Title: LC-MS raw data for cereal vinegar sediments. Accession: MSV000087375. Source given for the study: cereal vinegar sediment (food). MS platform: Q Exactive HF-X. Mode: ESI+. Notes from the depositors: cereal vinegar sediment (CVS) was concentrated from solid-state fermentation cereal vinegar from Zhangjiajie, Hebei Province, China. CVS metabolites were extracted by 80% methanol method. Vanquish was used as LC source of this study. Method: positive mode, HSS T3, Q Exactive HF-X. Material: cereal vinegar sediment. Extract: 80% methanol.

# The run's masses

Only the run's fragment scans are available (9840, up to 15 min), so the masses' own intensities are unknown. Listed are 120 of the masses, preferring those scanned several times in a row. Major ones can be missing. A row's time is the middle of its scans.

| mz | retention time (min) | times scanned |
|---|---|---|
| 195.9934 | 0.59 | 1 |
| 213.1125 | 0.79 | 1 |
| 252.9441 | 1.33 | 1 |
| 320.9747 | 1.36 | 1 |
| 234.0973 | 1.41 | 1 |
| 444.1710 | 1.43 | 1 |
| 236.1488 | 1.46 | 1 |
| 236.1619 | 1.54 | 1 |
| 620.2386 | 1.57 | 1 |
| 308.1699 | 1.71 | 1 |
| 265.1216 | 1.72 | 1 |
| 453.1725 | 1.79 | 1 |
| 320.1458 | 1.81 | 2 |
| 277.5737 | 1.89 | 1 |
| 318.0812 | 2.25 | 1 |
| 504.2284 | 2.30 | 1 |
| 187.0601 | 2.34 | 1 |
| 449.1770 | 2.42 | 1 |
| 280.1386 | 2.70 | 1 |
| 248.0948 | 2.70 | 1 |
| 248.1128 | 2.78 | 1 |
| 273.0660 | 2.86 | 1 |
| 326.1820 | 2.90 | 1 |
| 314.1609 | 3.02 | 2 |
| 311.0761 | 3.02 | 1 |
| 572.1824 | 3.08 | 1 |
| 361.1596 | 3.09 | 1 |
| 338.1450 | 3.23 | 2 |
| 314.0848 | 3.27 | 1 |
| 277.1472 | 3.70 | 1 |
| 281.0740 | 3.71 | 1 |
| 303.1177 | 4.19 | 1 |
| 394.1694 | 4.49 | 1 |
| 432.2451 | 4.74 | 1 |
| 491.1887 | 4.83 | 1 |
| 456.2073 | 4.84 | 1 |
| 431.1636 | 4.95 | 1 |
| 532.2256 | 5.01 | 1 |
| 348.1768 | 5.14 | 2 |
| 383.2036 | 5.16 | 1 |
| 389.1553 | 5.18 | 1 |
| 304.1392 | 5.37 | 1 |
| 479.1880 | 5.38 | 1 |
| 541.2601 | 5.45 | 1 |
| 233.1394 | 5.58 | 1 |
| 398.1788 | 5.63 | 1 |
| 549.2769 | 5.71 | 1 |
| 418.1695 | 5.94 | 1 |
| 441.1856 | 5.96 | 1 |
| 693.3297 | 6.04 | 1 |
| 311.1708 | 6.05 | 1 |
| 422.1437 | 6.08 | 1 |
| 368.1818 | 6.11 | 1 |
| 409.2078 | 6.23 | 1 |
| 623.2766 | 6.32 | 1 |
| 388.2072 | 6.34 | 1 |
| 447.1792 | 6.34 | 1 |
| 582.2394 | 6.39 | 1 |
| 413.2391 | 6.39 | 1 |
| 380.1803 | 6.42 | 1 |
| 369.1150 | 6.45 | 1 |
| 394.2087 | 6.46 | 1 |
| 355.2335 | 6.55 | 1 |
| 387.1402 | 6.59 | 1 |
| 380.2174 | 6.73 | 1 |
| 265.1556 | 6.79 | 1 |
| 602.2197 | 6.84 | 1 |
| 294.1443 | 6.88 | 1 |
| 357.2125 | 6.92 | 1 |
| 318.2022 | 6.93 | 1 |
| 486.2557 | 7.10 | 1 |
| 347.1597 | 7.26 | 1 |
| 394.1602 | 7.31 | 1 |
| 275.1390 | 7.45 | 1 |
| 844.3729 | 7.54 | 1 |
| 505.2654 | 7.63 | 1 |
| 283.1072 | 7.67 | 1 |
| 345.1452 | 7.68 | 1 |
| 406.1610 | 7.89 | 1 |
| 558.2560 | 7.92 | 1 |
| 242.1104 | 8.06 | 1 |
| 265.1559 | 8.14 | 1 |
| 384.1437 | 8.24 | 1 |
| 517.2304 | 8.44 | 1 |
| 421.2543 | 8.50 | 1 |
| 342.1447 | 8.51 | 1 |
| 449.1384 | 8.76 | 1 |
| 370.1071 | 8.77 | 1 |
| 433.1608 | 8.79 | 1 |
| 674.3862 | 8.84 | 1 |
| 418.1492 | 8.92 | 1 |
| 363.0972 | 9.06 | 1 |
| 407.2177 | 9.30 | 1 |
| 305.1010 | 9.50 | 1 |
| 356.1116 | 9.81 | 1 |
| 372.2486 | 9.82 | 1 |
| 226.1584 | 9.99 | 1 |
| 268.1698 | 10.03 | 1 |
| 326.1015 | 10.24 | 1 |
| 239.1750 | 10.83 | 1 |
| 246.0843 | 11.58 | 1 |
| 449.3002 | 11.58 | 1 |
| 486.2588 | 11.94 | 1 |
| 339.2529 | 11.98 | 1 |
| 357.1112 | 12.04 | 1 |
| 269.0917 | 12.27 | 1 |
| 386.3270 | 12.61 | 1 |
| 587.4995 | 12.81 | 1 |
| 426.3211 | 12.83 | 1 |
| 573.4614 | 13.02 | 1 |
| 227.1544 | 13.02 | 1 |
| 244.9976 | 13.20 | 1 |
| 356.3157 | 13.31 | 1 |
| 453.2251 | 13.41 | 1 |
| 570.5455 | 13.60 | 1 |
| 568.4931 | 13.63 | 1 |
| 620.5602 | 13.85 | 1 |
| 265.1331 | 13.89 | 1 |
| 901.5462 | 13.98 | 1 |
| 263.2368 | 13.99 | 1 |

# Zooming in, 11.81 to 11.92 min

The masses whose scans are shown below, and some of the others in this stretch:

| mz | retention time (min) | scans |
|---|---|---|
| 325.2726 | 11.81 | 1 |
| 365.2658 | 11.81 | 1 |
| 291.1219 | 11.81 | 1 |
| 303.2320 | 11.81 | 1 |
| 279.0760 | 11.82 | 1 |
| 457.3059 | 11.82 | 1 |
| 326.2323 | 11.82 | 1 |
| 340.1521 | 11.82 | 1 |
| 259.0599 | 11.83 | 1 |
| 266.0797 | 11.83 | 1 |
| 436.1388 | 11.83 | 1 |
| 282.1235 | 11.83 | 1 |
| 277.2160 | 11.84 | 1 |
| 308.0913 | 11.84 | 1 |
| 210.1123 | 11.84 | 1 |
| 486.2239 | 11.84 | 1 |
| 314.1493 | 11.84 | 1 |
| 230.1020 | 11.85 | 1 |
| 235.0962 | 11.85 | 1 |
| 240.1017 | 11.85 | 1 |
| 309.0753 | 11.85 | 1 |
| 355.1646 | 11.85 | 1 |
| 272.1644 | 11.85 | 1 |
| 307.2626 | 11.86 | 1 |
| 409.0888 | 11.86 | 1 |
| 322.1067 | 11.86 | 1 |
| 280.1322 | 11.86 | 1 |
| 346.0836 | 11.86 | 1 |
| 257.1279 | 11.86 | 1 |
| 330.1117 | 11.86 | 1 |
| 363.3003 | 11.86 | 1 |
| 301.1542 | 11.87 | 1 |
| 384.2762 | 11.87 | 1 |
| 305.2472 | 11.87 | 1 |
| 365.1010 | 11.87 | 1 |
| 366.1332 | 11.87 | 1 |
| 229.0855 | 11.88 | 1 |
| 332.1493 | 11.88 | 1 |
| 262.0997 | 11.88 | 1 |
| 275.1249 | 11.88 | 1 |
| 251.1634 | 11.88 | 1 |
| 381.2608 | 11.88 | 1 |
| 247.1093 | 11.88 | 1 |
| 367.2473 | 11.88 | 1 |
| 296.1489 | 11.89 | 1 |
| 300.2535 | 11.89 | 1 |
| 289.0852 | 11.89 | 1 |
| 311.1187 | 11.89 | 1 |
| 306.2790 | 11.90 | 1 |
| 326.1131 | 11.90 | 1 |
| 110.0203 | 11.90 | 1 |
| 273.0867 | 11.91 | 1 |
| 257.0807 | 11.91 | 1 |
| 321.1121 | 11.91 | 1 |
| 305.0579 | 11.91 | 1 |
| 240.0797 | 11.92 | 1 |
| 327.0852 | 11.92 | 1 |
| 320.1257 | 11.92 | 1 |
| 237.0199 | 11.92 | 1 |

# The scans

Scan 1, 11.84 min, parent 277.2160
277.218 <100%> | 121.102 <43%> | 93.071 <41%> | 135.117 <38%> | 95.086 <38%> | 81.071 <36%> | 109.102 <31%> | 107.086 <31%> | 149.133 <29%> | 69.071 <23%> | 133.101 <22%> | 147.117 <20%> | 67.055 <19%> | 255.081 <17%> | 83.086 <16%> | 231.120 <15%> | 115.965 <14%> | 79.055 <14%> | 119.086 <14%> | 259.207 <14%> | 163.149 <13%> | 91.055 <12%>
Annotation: Assigned product ions: 135.117 C10H15+, 121.102 C9H13+, 95.086 C7H11+, 93.071 C7H9+. The ion is C18H29O2+.

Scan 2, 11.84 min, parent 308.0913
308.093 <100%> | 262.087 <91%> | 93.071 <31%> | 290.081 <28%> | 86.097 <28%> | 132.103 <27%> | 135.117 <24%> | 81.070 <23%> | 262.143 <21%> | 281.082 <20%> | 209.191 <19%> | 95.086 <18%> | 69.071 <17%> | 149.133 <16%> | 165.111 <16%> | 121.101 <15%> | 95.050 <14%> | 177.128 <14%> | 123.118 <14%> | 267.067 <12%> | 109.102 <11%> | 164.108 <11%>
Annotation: Precursor loses H2O to 290.081, HCN to 281.082, CH2O2 to 262.087. Low-mass fragments fit 132.103 C6H14NO2+, 95.086 C7H11+, 93.071 C7H9+, 86.097 C5H12N+, 81.070 C6H9+. Commonly read as 86.097 (leucine or isoleucine immonium), though other structures fit. Tentative formulas, best first: C10H18N3O6S+, score 0.32. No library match.

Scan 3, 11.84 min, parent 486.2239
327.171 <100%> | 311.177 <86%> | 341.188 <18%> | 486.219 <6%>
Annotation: Tentative formulas, best first: C25H32N3O7+, score 0.11. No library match.

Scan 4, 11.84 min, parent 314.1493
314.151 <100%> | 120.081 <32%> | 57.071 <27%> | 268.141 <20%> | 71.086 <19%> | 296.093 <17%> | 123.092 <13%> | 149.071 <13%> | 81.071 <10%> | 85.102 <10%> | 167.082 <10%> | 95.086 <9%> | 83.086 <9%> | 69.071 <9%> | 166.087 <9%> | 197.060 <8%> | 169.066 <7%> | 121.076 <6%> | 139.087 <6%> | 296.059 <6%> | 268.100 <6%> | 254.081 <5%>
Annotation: Low-mass fragments fit 123.092 C7H11N2+, 120.081 C8H10N+, 85.102 C6H13+, 81.071 C6H9+, 71.086 C5H11+. Commonly read as 120.081 (phenylalanine immonium), though other structures fit. No formula scored well. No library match.

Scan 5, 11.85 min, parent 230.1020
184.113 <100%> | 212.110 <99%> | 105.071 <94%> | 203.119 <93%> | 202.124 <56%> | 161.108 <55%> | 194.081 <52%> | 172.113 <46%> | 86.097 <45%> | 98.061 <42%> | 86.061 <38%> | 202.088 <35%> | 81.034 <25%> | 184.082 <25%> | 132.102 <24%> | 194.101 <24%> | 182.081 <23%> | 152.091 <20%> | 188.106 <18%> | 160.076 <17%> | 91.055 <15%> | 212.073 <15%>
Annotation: Precursor loses 2 H2O to 194.081, C5H8O4 to 98.061. The ion is C10H16NO5+. This scan alone may not settle the call.

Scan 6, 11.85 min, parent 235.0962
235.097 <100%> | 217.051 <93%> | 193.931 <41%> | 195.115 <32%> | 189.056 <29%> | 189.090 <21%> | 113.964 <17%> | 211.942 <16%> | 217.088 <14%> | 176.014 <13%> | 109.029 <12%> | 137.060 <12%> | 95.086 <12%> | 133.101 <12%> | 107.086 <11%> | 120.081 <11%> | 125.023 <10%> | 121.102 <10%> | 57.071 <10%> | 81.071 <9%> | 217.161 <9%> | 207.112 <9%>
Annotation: Precursor loses C2H6O to 189.056. Low-mass fragments fit 133.101 C10H13+, 125.023 C6H5O3+, 109.029 C6H5O2+, 107.086 C8H11+, 95.086 C7H11+. No formula scored well. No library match.

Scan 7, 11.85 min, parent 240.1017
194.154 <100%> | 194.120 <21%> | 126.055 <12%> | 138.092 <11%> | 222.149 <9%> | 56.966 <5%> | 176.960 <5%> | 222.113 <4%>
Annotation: Tentative composition C15H14NO2+. Another ion of the same compound would help confirm this.

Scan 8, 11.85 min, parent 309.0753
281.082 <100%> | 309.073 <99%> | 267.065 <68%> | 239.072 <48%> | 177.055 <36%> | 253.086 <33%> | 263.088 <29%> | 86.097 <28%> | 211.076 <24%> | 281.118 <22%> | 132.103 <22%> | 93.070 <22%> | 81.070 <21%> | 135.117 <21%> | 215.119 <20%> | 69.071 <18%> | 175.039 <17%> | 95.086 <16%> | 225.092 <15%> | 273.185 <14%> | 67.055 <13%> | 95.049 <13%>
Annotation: Precursor loses CO to 281.082, C2H2O to 267.065. Low-mass fragments fit 132.103 C6H14NO2+, 93.070 C7H9+, 86.097 C5H12N+, 81.070 C6H9+, 69.071 C5H9+. Commonly read as 86.097 (leucine or isoleucine immonium), though other structures fit. No formula scored well. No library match.

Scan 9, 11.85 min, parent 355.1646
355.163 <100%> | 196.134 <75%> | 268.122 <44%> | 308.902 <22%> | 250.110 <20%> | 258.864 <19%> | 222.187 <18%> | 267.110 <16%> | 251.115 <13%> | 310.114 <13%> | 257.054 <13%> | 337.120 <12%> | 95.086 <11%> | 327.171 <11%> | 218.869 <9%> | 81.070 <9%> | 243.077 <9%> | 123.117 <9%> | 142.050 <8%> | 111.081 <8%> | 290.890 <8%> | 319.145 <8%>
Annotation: Precursor loses CO to 327.171, 2 H2O to 319.145. Tentative formulas, best first: C20H23N2O4+, score 0.54. The first would be C20H22N2O4 as [M+H]+. If C20H23N2O4+: fragments: 196.134 C11H18NO2+, 95.086 C7H11+. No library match.

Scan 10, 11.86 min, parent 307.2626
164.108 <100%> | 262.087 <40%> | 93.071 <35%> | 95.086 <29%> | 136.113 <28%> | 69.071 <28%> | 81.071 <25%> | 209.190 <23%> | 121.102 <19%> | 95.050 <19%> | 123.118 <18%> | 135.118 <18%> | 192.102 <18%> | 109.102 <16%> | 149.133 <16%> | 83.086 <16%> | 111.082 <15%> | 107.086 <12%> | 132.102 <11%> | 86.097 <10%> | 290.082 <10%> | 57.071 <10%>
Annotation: Low-mass fragments fit 121.102 C9H13+, 95.086 C7H11+, 93.071 C7H9+, 81.071 C6H9+, 69.071 C5H9+. No formula scored well. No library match.

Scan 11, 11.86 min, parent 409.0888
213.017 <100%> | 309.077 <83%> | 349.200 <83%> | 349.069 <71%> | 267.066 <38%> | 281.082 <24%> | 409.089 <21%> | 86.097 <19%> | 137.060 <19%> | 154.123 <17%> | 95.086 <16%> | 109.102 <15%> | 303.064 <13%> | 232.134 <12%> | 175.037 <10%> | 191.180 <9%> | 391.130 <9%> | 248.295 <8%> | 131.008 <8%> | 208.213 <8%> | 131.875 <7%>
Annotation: Precursor loses C2H4O2 to 349.069. Low-mass fragments fit 154.123 C9H16NO+, 109.102 C8H13+, 95.086 C7H11+, 86.097 C5H12N+. Commonly read as 86.097 (leucine or isoleucine immonium), though other structures fit. No formula scored well. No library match.

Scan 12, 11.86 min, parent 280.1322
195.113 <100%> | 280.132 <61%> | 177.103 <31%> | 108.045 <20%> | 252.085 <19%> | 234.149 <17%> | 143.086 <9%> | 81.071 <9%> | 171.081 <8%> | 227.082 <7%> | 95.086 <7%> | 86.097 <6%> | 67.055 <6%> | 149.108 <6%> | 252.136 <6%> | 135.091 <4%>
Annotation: Low-mass fragments fit 143.086 C11H11+, 108.045 C6H6NO+, 95.086 C7H11+, 86.097 C5H12N+, 81.071 C6H9+. Tentative formulas, best first: C10H22N3O4S+, score 0.28. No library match.

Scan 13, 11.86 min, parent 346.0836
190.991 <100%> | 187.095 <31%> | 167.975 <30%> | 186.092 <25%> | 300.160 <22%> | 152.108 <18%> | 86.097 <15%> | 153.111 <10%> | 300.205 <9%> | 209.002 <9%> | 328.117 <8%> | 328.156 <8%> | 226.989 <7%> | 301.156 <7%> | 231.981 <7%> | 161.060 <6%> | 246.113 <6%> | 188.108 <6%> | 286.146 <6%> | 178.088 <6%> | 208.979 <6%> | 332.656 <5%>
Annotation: Low-mass fragments fit 86.097 C5H12N+. No formula scored well. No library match.

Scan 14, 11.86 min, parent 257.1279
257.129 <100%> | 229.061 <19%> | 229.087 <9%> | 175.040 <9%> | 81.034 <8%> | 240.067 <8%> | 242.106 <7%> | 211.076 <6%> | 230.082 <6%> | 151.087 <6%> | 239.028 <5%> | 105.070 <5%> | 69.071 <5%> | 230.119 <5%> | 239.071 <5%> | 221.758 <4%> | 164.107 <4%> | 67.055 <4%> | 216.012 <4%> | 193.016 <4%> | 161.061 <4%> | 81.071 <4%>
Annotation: Precursor loses HCN to 230.119. Low-mass fragments fit 151.087 C8H11N2O+, 105.070 C8H9+, 81.034 C5H5O+, 69.071 C5H9+, 67.055 C5H7+. No formula scored well. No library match.

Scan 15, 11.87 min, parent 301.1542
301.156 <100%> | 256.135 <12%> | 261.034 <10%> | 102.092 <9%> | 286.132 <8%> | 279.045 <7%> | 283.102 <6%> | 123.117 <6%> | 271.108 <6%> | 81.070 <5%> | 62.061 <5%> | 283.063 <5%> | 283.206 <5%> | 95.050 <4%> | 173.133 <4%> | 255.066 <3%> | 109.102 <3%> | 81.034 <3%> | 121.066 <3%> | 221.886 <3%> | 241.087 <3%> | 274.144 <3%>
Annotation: Precursor loses HCN to 274.144, CH3NO to 256.135. Assigned ions: 256.135 C16H18NO2+, 102.092 C5H12NO+. Tentative composition C17H21N2O3+.
Ranked candidates for C17H17NO3 [M+NH4]+:
  15% Morphinone, CN1CCC23c4c5ccc(O)c4OC2C(=O)C=CC3C1C5
  85% not listed

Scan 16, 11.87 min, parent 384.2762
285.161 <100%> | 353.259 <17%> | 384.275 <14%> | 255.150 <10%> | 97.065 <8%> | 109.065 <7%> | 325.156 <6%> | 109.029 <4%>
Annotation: Low-mass fragments fit 109.065 C7H9O+, 97.065 C6H9O+. No formula scored well. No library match.

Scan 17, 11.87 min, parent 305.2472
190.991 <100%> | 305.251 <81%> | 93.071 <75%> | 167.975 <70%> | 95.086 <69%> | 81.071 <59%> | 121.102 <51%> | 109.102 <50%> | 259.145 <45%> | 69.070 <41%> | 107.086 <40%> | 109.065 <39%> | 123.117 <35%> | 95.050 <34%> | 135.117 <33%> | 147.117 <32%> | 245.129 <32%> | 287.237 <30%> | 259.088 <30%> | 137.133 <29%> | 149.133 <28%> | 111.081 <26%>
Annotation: Precursor loses H2O to 287.237. Low-mass fragments fit 121.102 C9H13+, 109.102 C8H13+, 95.086 C7H11+, 93.071 C7H9+, 81.071 C6H9+. No formula scored well. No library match.

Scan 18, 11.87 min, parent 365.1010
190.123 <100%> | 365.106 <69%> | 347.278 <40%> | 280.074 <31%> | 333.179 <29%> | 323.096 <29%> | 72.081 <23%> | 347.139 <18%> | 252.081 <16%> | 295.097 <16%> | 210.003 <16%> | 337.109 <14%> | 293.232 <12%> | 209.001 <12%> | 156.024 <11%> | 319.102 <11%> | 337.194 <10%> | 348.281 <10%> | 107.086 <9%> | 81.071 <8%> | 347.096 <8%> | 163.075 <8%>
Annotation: Low-mass fragments fit 107.086 C8H11+, 81.071 C6H9+, 72.081 C4H10N+. No formula scored well. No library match.

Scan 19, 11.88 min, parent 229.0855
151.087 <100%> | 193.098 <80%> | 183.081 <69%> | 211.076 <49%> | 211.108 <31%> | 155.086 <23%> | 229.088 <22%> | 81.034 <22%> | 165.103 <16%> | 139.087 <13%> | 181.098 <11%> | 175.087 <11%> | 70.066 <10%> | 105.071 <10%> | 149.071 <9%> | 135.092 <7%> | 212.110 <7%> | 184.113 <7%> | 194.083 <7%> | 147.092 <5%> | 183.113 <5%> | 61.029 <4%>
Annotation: Precursor loses H2O to 211.076, CH2O2 to 183.081, C2H2O3 to 155.086. Peaks explained: 211.076 C14H11O2+, 183.081 C13H11O+, 155.086 C12H11+. Tentative composition C14H13O3+.

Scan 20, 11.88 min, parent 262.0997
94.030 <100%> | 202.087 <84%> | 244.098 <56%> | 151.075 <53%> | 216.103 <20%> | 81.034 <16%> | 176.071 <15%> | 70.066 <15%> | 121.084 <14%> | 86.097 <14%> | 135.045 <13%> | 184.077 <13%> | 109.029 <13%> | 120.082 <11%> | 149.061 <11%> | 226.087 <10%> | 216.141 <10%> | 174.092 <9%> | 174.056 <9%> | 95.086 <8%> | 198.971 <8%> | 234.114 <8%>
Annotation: Low-mass fragments fit 120.082 C8H10N+, 95.086 C7H11+, 94.030 C5H4NO+, 81.034 C5H5O+, 70.066 C4H8N+. Commonly read as 70.066 (proline immonium), though other structures fit. No formula scored well. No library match.

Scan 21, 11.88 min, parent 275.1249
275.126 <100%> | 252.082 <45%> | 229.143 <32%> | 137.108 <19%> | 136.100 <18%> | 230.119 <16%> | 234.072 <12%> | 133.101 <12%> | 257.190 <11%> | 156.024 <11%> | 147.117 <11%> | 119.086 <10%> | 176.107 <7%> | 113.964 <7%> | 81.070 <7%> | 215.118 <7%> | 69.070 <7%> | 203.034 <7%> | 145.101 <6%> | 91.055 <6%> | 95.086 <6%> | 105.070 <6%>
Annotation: Tentative composition C14H20NaO4+. Another ion of the same compound would help confirm this.

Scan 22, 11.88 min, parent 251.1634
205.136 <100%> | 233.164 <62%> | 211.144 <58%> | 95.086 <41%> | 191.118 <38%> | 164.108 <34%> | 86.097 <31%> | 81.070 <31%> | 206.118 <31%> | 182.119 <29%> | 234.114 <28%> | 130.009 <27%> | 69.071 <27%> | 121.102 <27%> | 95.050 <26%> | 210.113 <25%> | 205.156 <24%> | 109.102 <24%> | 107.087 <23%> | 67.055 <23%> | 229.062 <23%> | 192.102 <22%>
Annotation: Low-mass fragments fit 121.102 C9H13+, 95.086 C7H11+, 95.050 C6H7O+, 86.097 C5H12N+, 81.070 C6H9+. Commonly read as 86.097 (leucine or isoleucine immonium), though other structures fit. No formula scored well. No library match.

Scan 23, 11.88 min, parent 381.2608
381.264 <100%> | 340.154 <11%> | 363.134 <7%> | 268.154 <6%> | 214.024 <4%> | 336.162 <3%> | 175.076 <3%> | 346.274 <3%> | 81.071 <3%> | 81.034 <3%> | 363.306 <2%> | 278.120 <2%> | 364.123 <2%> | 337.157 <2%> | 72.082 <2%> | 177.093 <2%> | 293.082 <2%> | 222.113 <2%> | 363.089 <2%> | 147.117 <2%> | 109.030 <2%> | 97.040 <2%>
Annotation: Tentative composition C20H38NaO5+. Another ion of the same compound would help confirm this.

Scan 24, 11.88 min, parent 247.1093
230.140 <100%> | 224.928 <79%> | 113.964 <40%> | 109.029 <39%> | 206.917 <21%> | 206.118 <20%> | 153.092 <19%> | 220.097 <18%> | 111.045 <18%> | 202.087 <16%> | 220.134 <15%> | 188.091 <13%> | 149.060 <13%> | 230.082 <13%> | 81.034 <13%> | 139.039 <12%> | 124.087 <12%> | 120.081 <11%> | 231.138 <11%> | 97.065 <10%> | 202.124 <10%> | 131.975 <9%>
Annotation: Low-mass fragments fit 120.081 C8H10N+, 111.045 C6H7O2+, 109.029 C6H5O2+, 97.065 C6H9O+, 81.034 C5H5O+. No formula scored well. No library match.

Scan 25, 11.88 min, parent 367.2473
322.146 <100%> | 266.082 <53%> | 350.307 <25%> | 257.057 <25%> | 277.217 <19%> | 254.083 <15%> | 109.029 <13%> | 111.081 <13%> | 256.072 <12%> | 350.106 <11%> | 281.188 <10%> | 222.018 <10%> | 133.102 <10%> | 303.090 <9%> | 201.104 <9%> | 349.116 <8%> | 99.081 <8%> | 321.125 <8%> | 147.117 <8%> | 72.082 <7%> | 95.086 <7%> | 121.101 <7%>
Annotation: Tentative composition C21H35O5+. This scan alone may not settle the call. Some main peaks are unassigned, so the spectrum may be mixed.

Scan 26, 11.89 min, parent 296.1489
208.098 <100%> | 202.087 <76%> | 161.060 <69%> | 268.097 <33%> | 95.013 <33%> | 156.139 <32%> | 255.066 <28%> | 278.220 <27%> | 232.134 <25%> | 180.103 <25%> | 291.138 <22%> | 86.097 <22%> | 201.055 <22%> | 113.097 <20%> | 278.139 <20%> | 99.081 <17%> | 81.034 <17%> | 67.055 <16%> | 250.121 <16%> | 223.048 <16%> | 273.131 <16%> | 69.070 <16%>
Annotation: Precursor loses H2O to 278.139, CH2O2 + H2O to 232.134. Assigned product ions: 208.098 C11H14NO3+, 202.087 C12H12NO2+, 161.060 C10H9O2+. Tentative composition C15H22NO5+.

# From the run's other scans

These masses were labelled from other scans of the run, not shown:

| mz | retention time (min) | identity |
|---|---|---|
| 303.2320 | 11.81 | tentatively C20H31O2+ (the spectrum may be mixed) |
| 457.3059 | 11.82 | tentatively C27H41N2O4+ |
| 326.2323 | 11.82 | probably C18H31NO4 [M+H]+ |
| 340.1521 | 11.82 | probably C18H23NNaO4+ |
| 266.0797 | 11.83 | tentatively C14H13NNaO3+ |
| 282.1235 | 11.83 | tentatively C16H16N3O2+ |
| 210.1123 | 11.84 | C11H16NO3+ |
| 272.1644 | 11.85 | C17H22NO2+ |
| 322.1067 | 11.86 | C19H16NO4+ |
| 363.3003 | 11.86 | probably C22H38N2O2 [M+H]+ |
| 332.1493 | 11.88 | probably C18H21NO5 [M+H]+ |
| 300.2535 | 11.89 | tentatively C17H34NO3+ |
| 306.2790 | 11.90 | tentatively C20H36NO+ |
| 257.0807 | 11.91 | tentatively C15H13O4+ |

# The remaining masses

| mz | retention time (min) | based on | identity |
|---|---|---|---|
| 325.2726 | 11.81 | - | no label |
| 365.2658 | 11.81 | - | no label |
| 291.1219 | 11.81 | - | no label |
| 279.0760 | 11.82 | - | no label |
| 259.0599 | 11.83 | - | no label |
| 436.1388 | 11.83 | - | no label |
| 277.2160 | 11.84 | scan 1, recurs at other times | C18H29O2+ (perhaps background, or a peak's tail) |
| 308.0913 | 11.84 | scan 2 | no label |
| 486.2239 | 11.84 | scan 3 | no label |
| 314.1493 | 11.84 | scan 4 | no label |
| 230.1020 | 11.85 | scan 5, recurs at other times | probably C10H16NO5+ (perhaps background, or a peak's tail) |
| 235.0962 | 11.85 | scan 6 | no label |
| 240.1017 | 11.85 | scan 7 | tentatively C15H14NO2+ |
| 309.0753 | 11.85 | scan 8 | no label |
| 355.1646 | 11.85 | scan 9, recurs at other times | no label (perhaps background, or a peak's tail) |
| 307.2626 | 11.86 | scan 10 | no label |
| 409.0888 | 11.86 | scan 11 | no label |
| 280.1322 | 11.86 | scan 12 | no label |
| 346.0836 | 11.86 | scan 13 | no label |
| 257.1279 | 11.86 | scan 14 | no label |
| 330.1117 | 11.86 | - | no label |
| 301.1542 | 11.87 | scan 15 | tentatively C17H21N2O3+ |
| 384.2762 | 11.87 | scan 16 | no label |
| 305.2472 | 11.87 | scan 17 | no label |
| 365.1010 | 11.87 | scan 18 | no label |
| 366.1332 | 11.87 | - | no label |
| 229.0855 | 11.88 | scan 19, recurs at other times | tentatively C14H13O3+ (perhaps background, or a peak's tail) |
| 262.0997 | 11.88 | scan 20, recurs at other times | no label (perhaps background, or a peak's tail) |
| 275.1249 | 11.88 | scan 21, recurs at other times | tentatively C14H20NaO4+ (perhaps background, or a peak's tail) |
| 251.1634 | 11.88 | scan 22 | no label |
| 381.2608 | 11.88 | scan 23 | tentatively C20H38NaO5+ |
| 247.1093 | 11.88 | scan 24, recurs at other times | no label (perhaps background, or a peak's tail) |
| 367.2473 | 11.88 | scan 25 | tentatively C21H35O5+ (the spectrum may be mixed) |
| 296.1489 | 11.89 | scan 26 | tentatively C15H22NO5+ |
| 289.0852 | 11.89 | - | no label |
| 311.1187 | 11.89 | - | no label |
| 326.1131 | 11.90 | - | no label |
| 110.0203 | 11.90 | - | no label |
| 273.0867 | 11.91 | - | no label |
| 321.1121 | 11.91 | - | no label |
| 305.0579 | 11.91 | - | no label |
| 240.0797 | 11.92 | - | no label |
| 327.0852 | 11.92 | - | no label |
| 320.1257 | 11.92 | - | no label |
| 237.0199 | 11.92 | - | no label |